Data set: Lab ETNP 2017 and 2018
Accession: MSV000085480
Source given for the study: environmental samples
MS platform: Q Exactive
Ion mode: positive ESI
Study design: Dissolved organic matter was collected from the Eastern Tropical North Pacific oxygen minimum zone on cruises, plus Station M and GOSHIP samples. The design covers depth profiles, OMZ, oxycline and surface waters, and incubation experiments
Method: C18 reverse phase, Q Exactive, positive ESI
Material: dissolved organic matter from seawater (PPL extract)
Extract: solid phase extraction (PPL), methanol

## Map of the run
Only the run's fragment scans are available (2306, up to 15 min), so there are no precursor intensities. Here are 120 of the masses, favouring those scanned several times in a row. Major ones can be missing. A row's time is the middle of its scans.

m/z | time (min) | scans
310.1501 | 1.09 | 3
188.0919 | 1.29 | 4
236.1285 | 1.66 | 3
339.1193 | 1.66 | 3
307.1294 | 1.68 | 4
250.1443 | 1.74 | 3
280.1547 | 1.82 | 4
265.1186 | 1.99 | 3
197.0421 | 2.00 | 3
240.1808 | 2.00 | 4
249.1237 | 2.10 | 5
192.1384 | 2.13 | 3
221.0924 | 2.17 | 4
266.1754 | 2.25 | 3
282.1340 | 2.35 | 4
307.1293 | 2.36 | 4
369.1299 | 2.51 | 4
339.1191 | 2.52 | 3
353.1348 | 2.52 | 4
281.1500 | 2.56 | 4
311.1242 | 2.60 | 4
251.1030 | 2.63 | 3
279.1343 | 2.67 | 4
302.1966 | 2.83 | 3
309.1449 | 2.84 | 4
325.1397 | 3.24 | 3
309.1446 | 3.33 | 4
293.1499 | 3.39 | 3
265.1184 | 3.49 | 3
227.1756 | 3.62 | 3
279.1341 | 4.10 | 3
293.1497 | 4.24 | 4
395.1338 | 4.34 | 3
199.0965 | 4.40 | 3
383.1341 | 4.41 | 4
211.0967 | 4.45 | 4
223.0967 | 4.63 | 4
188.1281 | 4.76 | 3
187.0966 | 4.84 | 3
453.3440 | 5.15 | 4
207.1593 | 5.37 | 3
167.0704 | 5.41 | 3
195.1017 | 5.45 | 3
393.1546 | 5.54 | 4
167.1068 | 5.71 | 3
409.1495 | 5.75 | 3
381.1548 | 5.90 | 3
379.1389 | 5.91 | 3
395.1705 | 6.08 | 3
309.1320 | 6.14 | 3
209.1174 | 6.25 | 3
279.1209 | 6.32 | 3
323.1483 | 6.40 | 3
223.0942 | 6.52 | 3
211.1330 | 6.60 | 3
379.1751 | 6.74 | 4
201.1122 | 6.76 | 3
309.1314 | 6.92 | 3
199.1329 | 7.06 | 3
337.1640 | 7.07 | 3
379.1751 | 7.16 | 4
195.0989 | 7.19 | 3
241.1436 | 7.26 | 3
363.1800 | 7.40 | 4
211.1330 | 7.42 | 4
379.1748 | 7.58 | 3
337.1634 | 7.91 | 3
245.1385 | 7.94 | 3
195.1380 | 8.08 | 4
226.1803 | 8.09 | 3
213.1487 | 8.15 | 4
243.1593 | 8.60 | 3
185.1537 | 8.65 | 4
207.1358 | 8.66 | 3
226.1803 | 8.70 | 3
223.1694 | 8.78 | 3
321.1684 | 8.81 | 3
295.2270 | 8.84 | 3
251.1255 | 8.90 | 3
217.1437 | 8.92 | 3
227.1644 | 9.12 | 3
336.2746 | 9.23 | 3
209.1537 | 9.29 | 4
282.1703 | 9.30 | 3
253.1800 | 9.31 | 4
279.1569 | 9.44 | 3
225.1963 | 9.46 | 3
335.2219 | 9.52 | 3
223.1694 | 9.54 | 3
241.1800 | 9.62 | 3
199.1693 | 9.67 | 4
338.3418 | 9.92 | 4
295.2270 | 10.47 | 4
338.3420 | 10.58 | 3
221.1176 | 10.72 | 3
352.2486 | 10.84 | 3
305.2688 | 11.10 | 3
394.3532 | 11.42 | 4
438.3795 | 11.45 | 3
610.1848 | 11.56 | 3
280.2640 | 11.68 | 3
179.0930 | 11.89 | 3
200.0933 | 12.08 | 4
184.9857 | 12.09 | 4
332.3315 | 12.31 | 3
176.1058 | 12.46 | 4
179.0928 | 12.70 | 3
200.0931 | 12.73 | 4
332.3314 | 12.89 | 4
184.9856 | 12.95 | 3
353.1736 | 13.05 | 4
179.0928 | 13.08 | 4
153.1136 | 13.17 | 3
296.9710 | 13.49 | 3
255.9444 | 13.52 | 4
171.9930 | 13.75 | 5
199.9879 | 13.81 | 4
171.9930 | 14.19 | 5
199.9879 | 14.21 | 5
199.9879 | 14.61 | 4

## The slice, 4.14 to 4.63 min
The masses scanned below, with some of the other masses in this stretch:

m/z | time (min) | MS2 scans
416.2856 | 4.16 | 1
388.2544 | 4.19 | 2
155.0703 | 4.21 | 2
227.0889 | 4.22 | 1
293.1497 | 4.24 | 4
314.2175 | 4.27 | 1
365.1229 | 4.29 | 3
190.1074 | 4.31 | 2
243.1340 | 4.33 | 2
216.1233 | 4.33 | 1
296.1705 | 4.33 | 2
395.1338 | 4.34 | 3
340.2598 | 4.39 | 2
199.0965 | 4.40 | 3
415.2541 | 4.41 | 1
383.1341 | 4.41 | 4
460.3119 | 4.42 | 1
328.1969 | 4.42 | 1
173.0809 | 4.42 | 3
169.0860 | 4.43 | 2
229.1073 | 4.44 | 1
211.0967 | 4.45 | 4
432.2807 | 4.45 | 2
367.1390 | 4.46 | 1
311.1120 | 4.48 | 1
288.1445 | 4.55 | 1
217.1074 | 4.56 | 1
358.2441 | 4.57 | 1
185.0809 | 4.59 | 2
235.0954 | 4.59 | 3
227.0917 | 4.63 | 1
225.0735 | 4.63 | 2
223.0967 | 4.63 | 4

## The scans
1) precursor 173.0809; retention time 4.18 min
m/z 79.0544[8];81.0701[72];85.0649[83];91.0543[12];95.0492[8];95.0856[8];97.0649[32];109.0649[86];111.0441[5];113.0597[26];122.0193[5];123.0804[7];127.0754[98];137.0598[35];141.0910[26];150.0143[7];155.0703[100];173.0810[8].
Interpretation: Composition C8H13O4+; not identified further.
Fragment ions: 79.0544 = C6H7+ (C2H6O4 lost); 81.0701 = C6H9+ (C2H4O4 lost); 85.0649 = C5H9O+ (C3H4O3 lost); 91.0543 = C7H7+; 95.0492 = C6H7O+ (C2H6O3 lost); 95.0856 = C7H11+ (CH2O4 lost); 97.0649 = C6H9O+ (C2H4O3 lost); 109.0649 = C7H9O+ (CH2O2 + H2O lost); 111.0441 = C6H7O2+ (C2H6O2 lost); 113.0597 = C6H9O2+ (C2H4O2 lost); 127.0754 = C7H11O2+ (CH2O2 lost); 137.0598 = C8H9O2+ (2 H2O lost); 155.0703 = C8H11O3+ (H2O lost); 173.0810 = C8H13O4+ (precursor)

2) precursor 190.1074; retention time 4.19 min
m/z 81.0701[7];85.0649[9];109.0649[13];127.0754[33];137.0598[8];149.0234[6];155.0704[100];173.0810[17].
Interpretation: Composition C8H16NO4+; not identified further.
Fragment ions: 81.0701 = C6H9+ (C2H7NO4 lost); 85.0649 = C5H9O+ (C3H7NO3 lost); 109.0649 = C7H9O+; 127.0754 = C7H11O2+ (CH5NO2 lost); 137.0598 = C8H9O2+ (2 H2O + NH3 lost); 155.0704 = C8H11O3+ (H2O + NH3 lost); 173.0810 = C8H13O4+ (NH3 lost)

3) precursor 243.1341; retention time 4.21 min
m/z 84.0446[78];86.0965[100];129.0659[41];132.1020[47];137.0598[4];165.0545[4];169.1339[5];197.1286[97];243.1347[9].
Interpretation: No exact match. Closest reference: Pyroglutamylvaline, CC(C)C(NC(=O)C1CCC(=O)N1)C(=O)O ([M+H]+ 229.1183), shifted by +14.0157 (+CH2). (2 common, 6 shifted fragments) So [M+H]+ of C11H18N2O4. Probably one more CH2 (methylated form or homolog); the site is not known. The scaffold is a hypothesis.
Fragment ions: 84.0446 = C4H6NO+ (C7H13NO3 lost); 86.0965 = C5H12N+ (C6H7NO4 lost); 129.0659 = C5H9N2O2+ (C6H10O2 lost); 132.1020 = C6H14NO2+ (C5H5NO2 lost); 169.1339 = C9H17N2O+ (C2H2O3 lost); 197.1286 = C10H17N2O2+ (CH2O2 lost); 243.1347 = C11H19N2O4+ (precursor)

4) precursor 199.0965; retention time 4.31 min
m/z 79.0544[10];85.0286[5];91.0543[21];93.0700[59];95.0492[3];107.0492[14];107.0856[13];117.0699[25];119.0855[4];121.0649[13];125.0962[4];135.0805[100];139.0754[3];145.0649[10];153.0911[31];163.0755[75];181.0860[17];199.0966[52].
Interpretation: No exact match. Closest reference: Alyxialactone, CC1C(O)CC2C(CO)C(=O)OCC12 ([M+H]+ 201.1121), shifted by -2.0157 (-H2). 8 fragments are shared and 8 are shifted. So [M+H]+ of C10H14O4. Suggests two fewer hydrogens (one more ring or double bond). The scaffold is a hypothesis.
Fragment ions: 79.0544 = C6H7+ (C4H8O4 lost); 91.0543 = C7H7+ (C3H8O4 lost); 93.0700 = C7H9+ (C3H6O4 lost); 107.0492 = C7H7O+ (C3H8O3 lost); 107.0856 = C8H11+ (C2H4O4 lost); 117.0699 = C9H9+; 119.0855 = C9H11+ (CH4O4 lost); 121.0649 = C8H9O+ (C2H6O3 lost); 125.0962 = C8H13O+ (C2H2O3 lost); 135.0805 = C9H11O+ (CH2O2 + H2O lost); 145.0649 = C10H9O+ (3 H2O lost); 153.0911 = C9H13O2+ (CH2O2 lost); 163.0755 = C10H11O2+ (2 H2O lost); 181.0860 = C10H13O3+ (H2O lost); 199.0966 = C10H15O4+ (precursor)

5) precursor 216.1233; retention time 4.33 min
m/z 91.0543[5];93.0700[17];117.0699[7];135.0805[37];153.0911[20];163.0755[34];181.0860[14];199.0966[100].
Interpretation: Elutes with scan 4, and together they fit one molecule, C10H14O4, as [M+H]+ there and [M+NH4]+ here. That would make the ion C10H18NO4+.
Fragment ions: 91.0543 = C7H7+; 93.0700 = C7H9+ (C3H9NO4 lost); 117.0699 = C9H9+; 135.0805 = C9H11O+; 153.0911 = C9H13O2+ (CH5NO2 lost); 163.0755 = C10H11O2+ (2 H2O + NH3 lost); 181.0860 = C10H13O3+ (H2O + NH3 lost); 199.0966 = C10H15O4+ (NH3 lost)

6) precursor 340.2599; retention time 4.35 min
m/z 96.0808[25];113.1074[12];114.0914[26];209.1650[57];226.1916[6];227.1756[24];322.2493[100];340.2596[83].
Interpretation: Composition C18H34N3O3+; not identified further. Likely class: Lactams.
Fragment ions: 96.0808 = C6H10N+; 113.1074 = C6H13N2+; 114.0914 = C6H12NO+; 209.1650 = C12H21N2O+ (C6H13NO2 lost); 226.1916 = C12H24N3O+ (C6H10O2 lost); 227.1756 = C12H23N2O2+ (C6H11NO lost); 322.2493 = C18H32N3O2+ (H2O lost); 340.2596 = C18H34N3O3+ (precursor)

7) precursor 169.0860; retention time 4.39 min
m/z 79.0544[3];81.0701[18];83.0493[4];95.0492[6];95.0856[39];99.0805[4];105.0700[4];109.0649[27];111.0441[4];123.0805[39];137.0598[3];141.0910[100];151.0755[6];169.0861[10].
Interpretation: Composition C9H13O3+; not identified further.
Fragment ions: 81.0701 = C6H9+ (C3H4O3 lost); 95.0492 = C6H7O+ (C3H6O2 lost); 95.0856 = C7H11+ (C2H2O3 lost); 99.0805 = C6H11O+ (C3H2O2 lost); 105.0700 = C8H9+ (CH2O2 + H2O lost); 109.0649 = C7H9O+ (C2H4O2 lost); 123.0805 = C8H11O+ (CH2O2 lost); 141.0910 = C8H13O2+ (CO lost); 151.0755 = C9H11O2+ (H2O lost); 169.0861 = C9H13O3+ (precursor)

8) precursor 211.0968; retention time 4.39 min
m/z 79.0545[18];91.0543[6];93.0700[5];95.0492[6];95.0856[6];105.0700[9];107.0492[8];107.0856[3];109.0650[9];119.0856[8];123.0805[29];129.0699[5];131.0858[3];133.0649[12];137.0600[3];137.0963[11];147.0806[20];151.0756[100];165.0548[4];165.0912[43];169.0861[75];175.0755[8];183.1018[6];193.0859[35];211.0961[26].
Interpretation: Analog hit: 3-hydroxy-4,6-nonadienoic acid | CCC=CC=CC(O)CC(=O)O | [M+H-H2O]+ | delta +58.0055 | +C2H2O2. (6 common, 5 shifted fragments) Ion formula C11H15O4+. Treat the relationship as a lead only.
Fragment ions: 79.0545 = C6H7+ (C5H8O4 lost); 91.0543 = C7H7+ (C4H8O4 lost); 93.0700 = C7H9+ (C4H6O4 lost); 95.0492 = C6H7O+ (C5H8O3 lost); 105.0700 = C8H9+ (C3H6O4 lost); 107.0492 = C7H7O+ (C4H8O3 lost); 107.0856 = C8H11+ (C3H4O4 lost); 109.0650 = C7H9O+ (C4H6O3 lost); 137.0600 = C8H9O2+ (C3H6O2 lost); 151.0756 = C9H11O2+ (C2H4O2 lost); 165.0548 = C9H9O3+ (C2H6O lost); 165.0912 = C10H13O2+ (CH2O2 lost); 169.0861 = C9H13O3+ (C2H2O lost); 175.0755 = C11H11O2+ (2 H2O lost); 193.0859 = C11H13O3+ (H2O lost); 211.0961 = C11H15O4+ (precursor)

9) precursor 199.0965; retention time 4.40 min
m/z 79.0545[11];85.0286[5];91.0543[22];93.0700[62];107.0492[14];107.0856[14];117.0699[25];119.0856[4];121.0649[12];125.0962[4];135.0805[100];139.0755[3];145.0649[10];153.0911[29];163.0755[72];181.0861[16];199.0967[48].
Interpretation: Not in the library, but it fragments like Alyxialactone (CC1C(O)CC2C(CO)C(=O)OCC12) offset by -2.0157 = -H2. 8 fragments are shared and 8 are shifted. Formula C10H14O4, [M+H]+. Suggests two fewer hydrogens (one more ring or double bond). Treat the relationship as a lead only.
Fragment ions: 79.0545 = C6H7+ (C4H8O4 lost); 91.0543 = C7H7+ (C3H8O4 lost); 93.0700 = C7H9+ (C3H6O4 lost); 107.0492 = C7H7O+ (C3H8O3 lost); 107.0856 = C8H11+ (C2H4O4 lost); 117.0699 = C9H9+; 119.0856 = C9H11+ (CH4O4 lost); 121.0649 = C8H9O+ (C2H6O3 lost); 125.0962 = C8H13O+ (C2H2O3 lost); 135.0805 = C9H11O+ (CH2O2 + H2O lost); 145.0649 = C10H9O+ (3 H2O lost); 153.0911 = C9H13O2+ (CH2O2 lost); 163.0755 = C10H11O2+ (2 H2O lost); 181.0861 = C10H13O3+ (H2O lost); 199.0967 = C10H15O4+ (precursor)

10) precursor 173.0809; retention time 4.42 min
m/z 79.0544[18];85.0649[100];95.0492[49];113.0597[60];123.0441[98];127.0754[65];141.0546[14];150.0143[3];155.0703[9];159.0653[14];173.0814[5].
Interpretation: Composition C8H13O4+; not identified further.
Fragment ions: 79.0544 = C6H7+ (C2H6O4 lost); 85.0649 = C5H9O+ (C3H4O3 lost); 95.0492 = C6H7O+ (C2H6O3 lost); 113.0597 = C6H9O2+ (C2H4O2 lost); 123.0441 = C7H7O2+; 127.0754 = C7H11O2+ (CH2O2 lost); 141.0546 = C7H9O3+ (CH4O lost); 155.0703 = C8H11O3+ (H2O lost); 159.0653 = C7H11O4+ (CH2 lost); 173.0814 = C8H13O4+ (precursor)

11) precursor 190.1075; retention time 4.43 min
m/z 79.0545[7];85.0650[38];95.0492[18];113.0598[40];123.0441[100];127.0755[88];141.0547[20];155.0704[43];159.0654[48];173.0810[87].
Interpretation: C8H16NO4+; most likely C8H12O4 as [M+NH4]+. No structure assigned.
Fragment ions: 79.0545 = C6H7+; 85.0650 = C5H9O+ (C3H7NO3 lost); 95.0492 = C6H7O+; 113.0598 = C6H9O2+ (C2H7NO2 lost); 123.0441 = C7H7O2+; 127.0755 = C7H11O2+ (CH5NO2 lost); 141.0547 = C7H9O3+; 155.0704 = C8H11O3+ (H2O + NH3 lost); 159.0654 = C7H11O4+ (CH5N lost); 173.0810 = C8H13O4+ (NH3 lost)
Structure candidates for C8H12O4 [M+NH4]+, most likely first: methyl 5,5-dimethyl-2-oxooxolane-3-carboxylate, COC(=O)C1CC(C)(C)OC1=O: 0.07; methyl (2R,3R)-2,3-dimethyl-5-oxooxolane-2-carboxylate, COC(=O)C1(C)OC(=O)CC1C: 0.03; none of these: 0.90

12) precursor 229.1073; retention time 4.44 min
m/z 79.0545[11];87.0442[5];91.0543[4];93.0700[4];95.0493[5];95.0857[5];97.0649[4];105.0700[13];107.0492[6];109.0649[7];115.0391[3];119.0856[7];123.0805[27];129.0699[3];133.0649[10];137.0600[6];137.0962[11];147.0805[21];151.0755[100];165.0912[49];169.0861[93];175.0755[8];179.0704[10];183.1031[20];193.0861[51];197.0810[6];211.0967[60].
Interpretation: C11H17O5+; most likely C11H16O5 as [M+H]+. No structure assigned.
Fragment ions: 79.0545 = C6H7+ (C5H10O5 lost); 87.0442 = C4H7O2+ (C7H10O3 lost); 91.0543 = C7H7+ (C4H10O5 lost); 95.0493 = C6H7O+ (C5H10O4 lost); 95.0857 = C7H11+ (C4H6O5 lost); 105.0700 = C8H9+ (C3H8O5 lost); 107.0492 = C7H7O+ (C4H10O4 lost); 109.0649 = C7H9O+ (C4H8O4 lost); 119.0856 = C9H11+ (C2H6O5 lost); 123.0805 = C8H11O+ (C3H6O4 lost); 133.0649 = C9H9O+; 137.0600 = C8H9O2+ (C3H8O3 lost); 137.0962 = C9H13O+ (C2H4O4 lost); 147.0805 = C10H11O+; 151.0755 = C9H11O2+ (C2H6O3 lost); 165.0912 = C10H13O2+ (CH2O2 + H2O lost); 169.0861 = C9H13O3+ (C2H4O2 lost); 175.0755 = C11H11O2+ (3 H2O lost); 179.0704 = C10H11O3+; 193.0861 = C11H13O3+ (2 H2O lost); 197.0810 = C10H13O4+ (CH4O lost); 211.0967 = C11H15O4+ (H2O lost)

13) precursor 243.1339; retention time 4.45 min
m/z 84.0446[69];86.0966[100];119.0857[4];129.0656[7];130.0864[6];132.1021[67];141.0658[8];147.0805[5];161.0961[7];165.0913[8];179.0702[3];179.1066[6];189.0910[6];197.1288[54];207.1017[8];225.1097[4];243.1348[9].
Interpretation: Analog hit: Pyroglutamylvaline | CC(C)C(NC(=O)C1CCC(=O)N1)C(=O)O | [M+H]+ | delta +14.0157 | +CH2. (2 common, 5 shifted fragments) So [M+H]+ of C11H18N2O4. The formula is firmer than the structure.
Fragment ions: 84.0446 = C4H6NO+ (C7H13NO3 lost); 86.0966 = C5H12N+ (C6H7NO4 lost); 119.0857 = C9H11+ (C2H8N2O4 lost); 129.0656 = C5H9N2O2+ (C6H10O2 lost); 130.0864 = C6H12NO2+ (C5H7NO2 lost); 132.1021 = C6H14NO2+ (C5H5NO2 lost); 197.1288 = C10H17N2O2+ (CH2O2 lost); 243.1348 = C11H19N2O4+ (precursor)

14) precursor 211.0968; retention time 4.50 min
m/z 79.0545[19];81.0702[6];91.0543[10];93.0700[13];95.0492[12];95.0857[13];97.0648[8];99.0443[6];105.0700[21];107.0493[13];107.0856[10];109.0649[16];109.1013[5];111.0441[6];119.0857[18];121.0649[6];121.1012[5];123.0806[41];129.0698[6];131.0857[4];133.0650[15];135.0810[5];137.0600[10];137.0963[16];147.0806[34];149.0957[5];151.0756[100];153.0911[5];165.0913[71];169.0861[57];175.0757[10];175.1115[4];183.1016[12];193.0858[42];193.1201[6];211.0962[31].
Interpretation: Elutes with scan 12, and the two masses fit one molecule, C11H16O5, as [M+H]+ there and [M+H-H2O]+ here. So this ion is probably C11H15O4+.
Fragment ions: 79.0545 = C6H7+ (C5H8O4 lost); 81.0702 = C6H9+ (C5H6O4 lost); 91.0543 = C7H7+ (C4H8O4 lost); 93.0700 = C7H9+ (C4H6O4 lost); 95.0492 = C6H7O+ (C5H8O3 lost); 95.0857 = C7H11+ (C4H4O4 lost); 97.0648 = C6H9O+ (C5H6O3 lost); 105.0700 = C8H9+ (C3H6O4 lost); 107.0493 = C7H7O+ (C4H8O3 lost); 107.0856 = C8H11+ (C3H4O4 lost); 109.0649 = C7H9O+ (C4H6O3 lost); 109.1013 = C8H13+ (C3H2O4 lost); 119.0857 = C9H11+ (C2H4O4 lost); 121.0649 = C8H9O+ (C3H6O3 lost); 121.1012 = C9H13+ (C2H2O4 lost); 123.0806 = C8H11O+ (C3H4O3 lost); 129.0698 = C10H9+; 131.0857 = C10H11+ (CH4O4 lost); 135.0810 = C9H11O+ (C2H4O3 lost); 137.0600 = C8H9O2+ (C3H6O2 lost); 137.0963 = C9H13O+ (C2H2O3 lost); 147.0806 = C10H11O+ (CH2O2 + H2O lost); 149.0957 = C10H13O+ (CH2O3 lost); 151.0756 = C9H11O2+ (C2H4O2 lost); 165.0913 = C10H13O2+ (CH2O2 lost); 175.0757 = C11H11O2+ (2 H2O lost); 183.1016 = C10H15O3+ (CO lost); 193.0858 = C11H13O3+ (H2O lost); 211.0962 = C11H15O4+ (precursor)

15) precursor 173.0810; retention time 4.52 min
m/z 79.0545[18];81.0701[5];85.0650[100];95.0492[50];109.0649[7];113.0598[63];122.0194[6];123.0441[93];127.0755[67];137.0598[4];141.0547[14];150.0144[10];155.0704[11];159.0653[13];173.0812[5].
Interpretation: Composition C8H13O4+; not identified further.
Fragment ions: 79.0545 = C6H7+ (C2H6O4 lost); 81.0701 = C6H9+ (C2H4O4 lost); 85.0650 = C5H9O+ (C3H4O3 lost); 95.0492 = C6H7O+ (C2H6O3 lost); 109.0649 = C7H9O+ (CH2O2 + H2O lost); 113.0598 = C6H9O2+ (C2H4O2 lost); 123.0441 = C7H7O2+; 127.0755 = C7H11O2+ (CH2O2 lost); 141.0547 = C7H9O3+ (CH4O lost); 155.0704 = C8H11O3+ (H2O lost); 159.0653 = C7H11O4+ (CH2 lost); 173.0812 = C8H13O4+ (precursor)

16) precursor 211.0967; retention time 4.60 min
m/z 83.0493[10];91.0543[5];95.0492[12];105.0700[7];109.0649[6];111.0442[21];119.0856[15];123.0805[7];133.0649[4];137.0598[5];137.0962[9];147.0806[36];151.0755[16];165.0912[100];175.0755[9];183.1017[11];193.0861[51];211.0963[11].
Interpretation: Appears at about the same time as scan 12, and together they fit one molecule, C11H16O5, as [M+H]+ there and [M+H-H2O]+ here. The ion is then C11H15O4+.
Fragment ions: 83.0493 = C5H7O+ (C6H8O3 lost); 91.0543 = C7H7+ (C4H8O4 lost); 95.0492 = C6H7O+ (C5H8O3 lost); 105.0700 = C8H9+ (C3H6O4 lost); 109.0649 = C7H9O+ (C4H6O3 lost); 119.0856 = C9H11+ (C2H4O4 lost); 123.0805 = C8H11O+ (C3H4O3 lost); 137.0598 = C8H9O2+ (C3H6O2 lost); 137.0962 = C9H13O+ (C2H2O3 lost); 147.0806 = C10H11O+ (CH2O2 + H2O lost); 151.0755 = C9H11O2+ (C2H4O2 lost); 165.0912 = C10H13O2+ (CH2O2 lost); 175.0755 = C11H11O2+ (2 H2O lost); 183.1017 = C10H15O3+ (CO lost); 193.0861 = C11H13O3+ (H2O lost); 211.0963 = C11H15O4+ (precursor)

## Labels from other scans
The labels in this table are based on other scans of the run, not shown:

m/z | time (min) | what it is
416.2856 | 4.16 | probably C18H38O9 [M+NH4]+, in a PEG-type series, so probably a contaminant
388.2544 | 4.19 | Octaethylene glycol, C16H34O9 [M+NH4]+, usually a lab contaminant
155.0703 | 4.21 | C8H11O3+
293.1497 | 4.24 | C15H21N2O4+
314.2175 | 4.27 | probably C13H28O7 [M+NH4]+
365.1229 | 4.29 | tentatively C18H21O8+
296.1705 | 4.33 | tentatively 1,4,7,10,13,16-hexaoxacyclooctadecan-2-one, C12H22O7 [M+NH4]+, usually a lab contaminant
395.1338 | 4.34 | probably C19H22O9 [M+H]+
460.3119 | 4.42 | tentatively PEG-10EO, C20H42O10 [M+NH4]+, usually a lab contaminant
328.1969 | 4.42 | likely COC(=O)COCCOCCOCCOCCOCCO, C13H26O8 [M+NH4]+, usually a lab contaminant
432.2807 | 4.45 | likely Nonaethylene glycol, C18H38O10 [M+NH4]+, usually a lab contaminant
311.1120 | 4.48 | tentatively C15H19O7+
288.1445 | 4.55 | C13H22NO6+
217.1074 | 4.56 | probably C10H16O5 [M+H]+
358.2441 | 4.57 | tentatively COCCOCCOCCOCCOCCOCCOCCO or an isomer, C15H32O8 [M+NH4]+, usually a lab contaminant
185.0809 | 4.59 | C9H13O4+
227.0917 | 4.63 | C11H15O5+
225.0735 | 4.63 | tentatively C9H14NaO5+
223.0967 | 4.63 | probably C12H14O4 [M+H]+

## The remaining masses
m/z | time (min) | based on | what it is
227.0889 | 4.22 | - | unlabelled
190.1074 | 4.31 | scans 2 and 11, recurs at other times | probably C8H12O4 [M+NH4]+ (perhaps background, or a peak's tail)
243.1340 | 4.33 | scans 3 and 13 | probably C11H18N2O4 [M+H]+
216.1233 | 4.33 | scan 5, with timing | probably [M+NH4]+ of the molecule that gives 199.0965 (C10H14O4)
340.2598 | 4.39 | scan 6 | C18H34N3O3+
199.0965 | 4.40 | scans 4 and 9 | probably C10H14O4 [M+H]+
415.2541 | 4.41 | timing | probably [M+H]+ of the molecule that gives 432.2807 (likely Nonaethylene glycol), usually a lab contaminant
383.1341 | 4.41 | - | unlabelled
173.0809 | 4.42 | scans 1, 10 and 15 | C8H13O4+
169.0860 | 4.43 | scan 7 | C9H13O3+
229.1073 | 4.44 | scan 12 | probably C11H16O5 [M+H]+
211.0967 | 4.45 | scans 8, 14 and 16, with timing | probably [M+H-H2O]+ of the molecule that gives 229.1073 (C11H16O5)
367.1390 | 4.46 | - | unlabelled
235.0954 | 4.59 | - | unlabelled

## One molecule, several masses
- At 4.40 min, 2 masses probably come from one molecule, C10H14O4: 199.0965 [M+H]+ and 216.1233 [M+NH4]+.
- At 4.44 min, 2 masses probably come from one molecule, C11H16O5: 229.1073 [M+H]+ and 211.0967 [M+H-H2O]+.
- At 4.45 min, 2 masses probably come from one molecule, likely Nonaethylene glycol (C18H38O10), usually a lab contaminant: 432.2807 [M+NH4]+ and 415.2541 [M+H]+.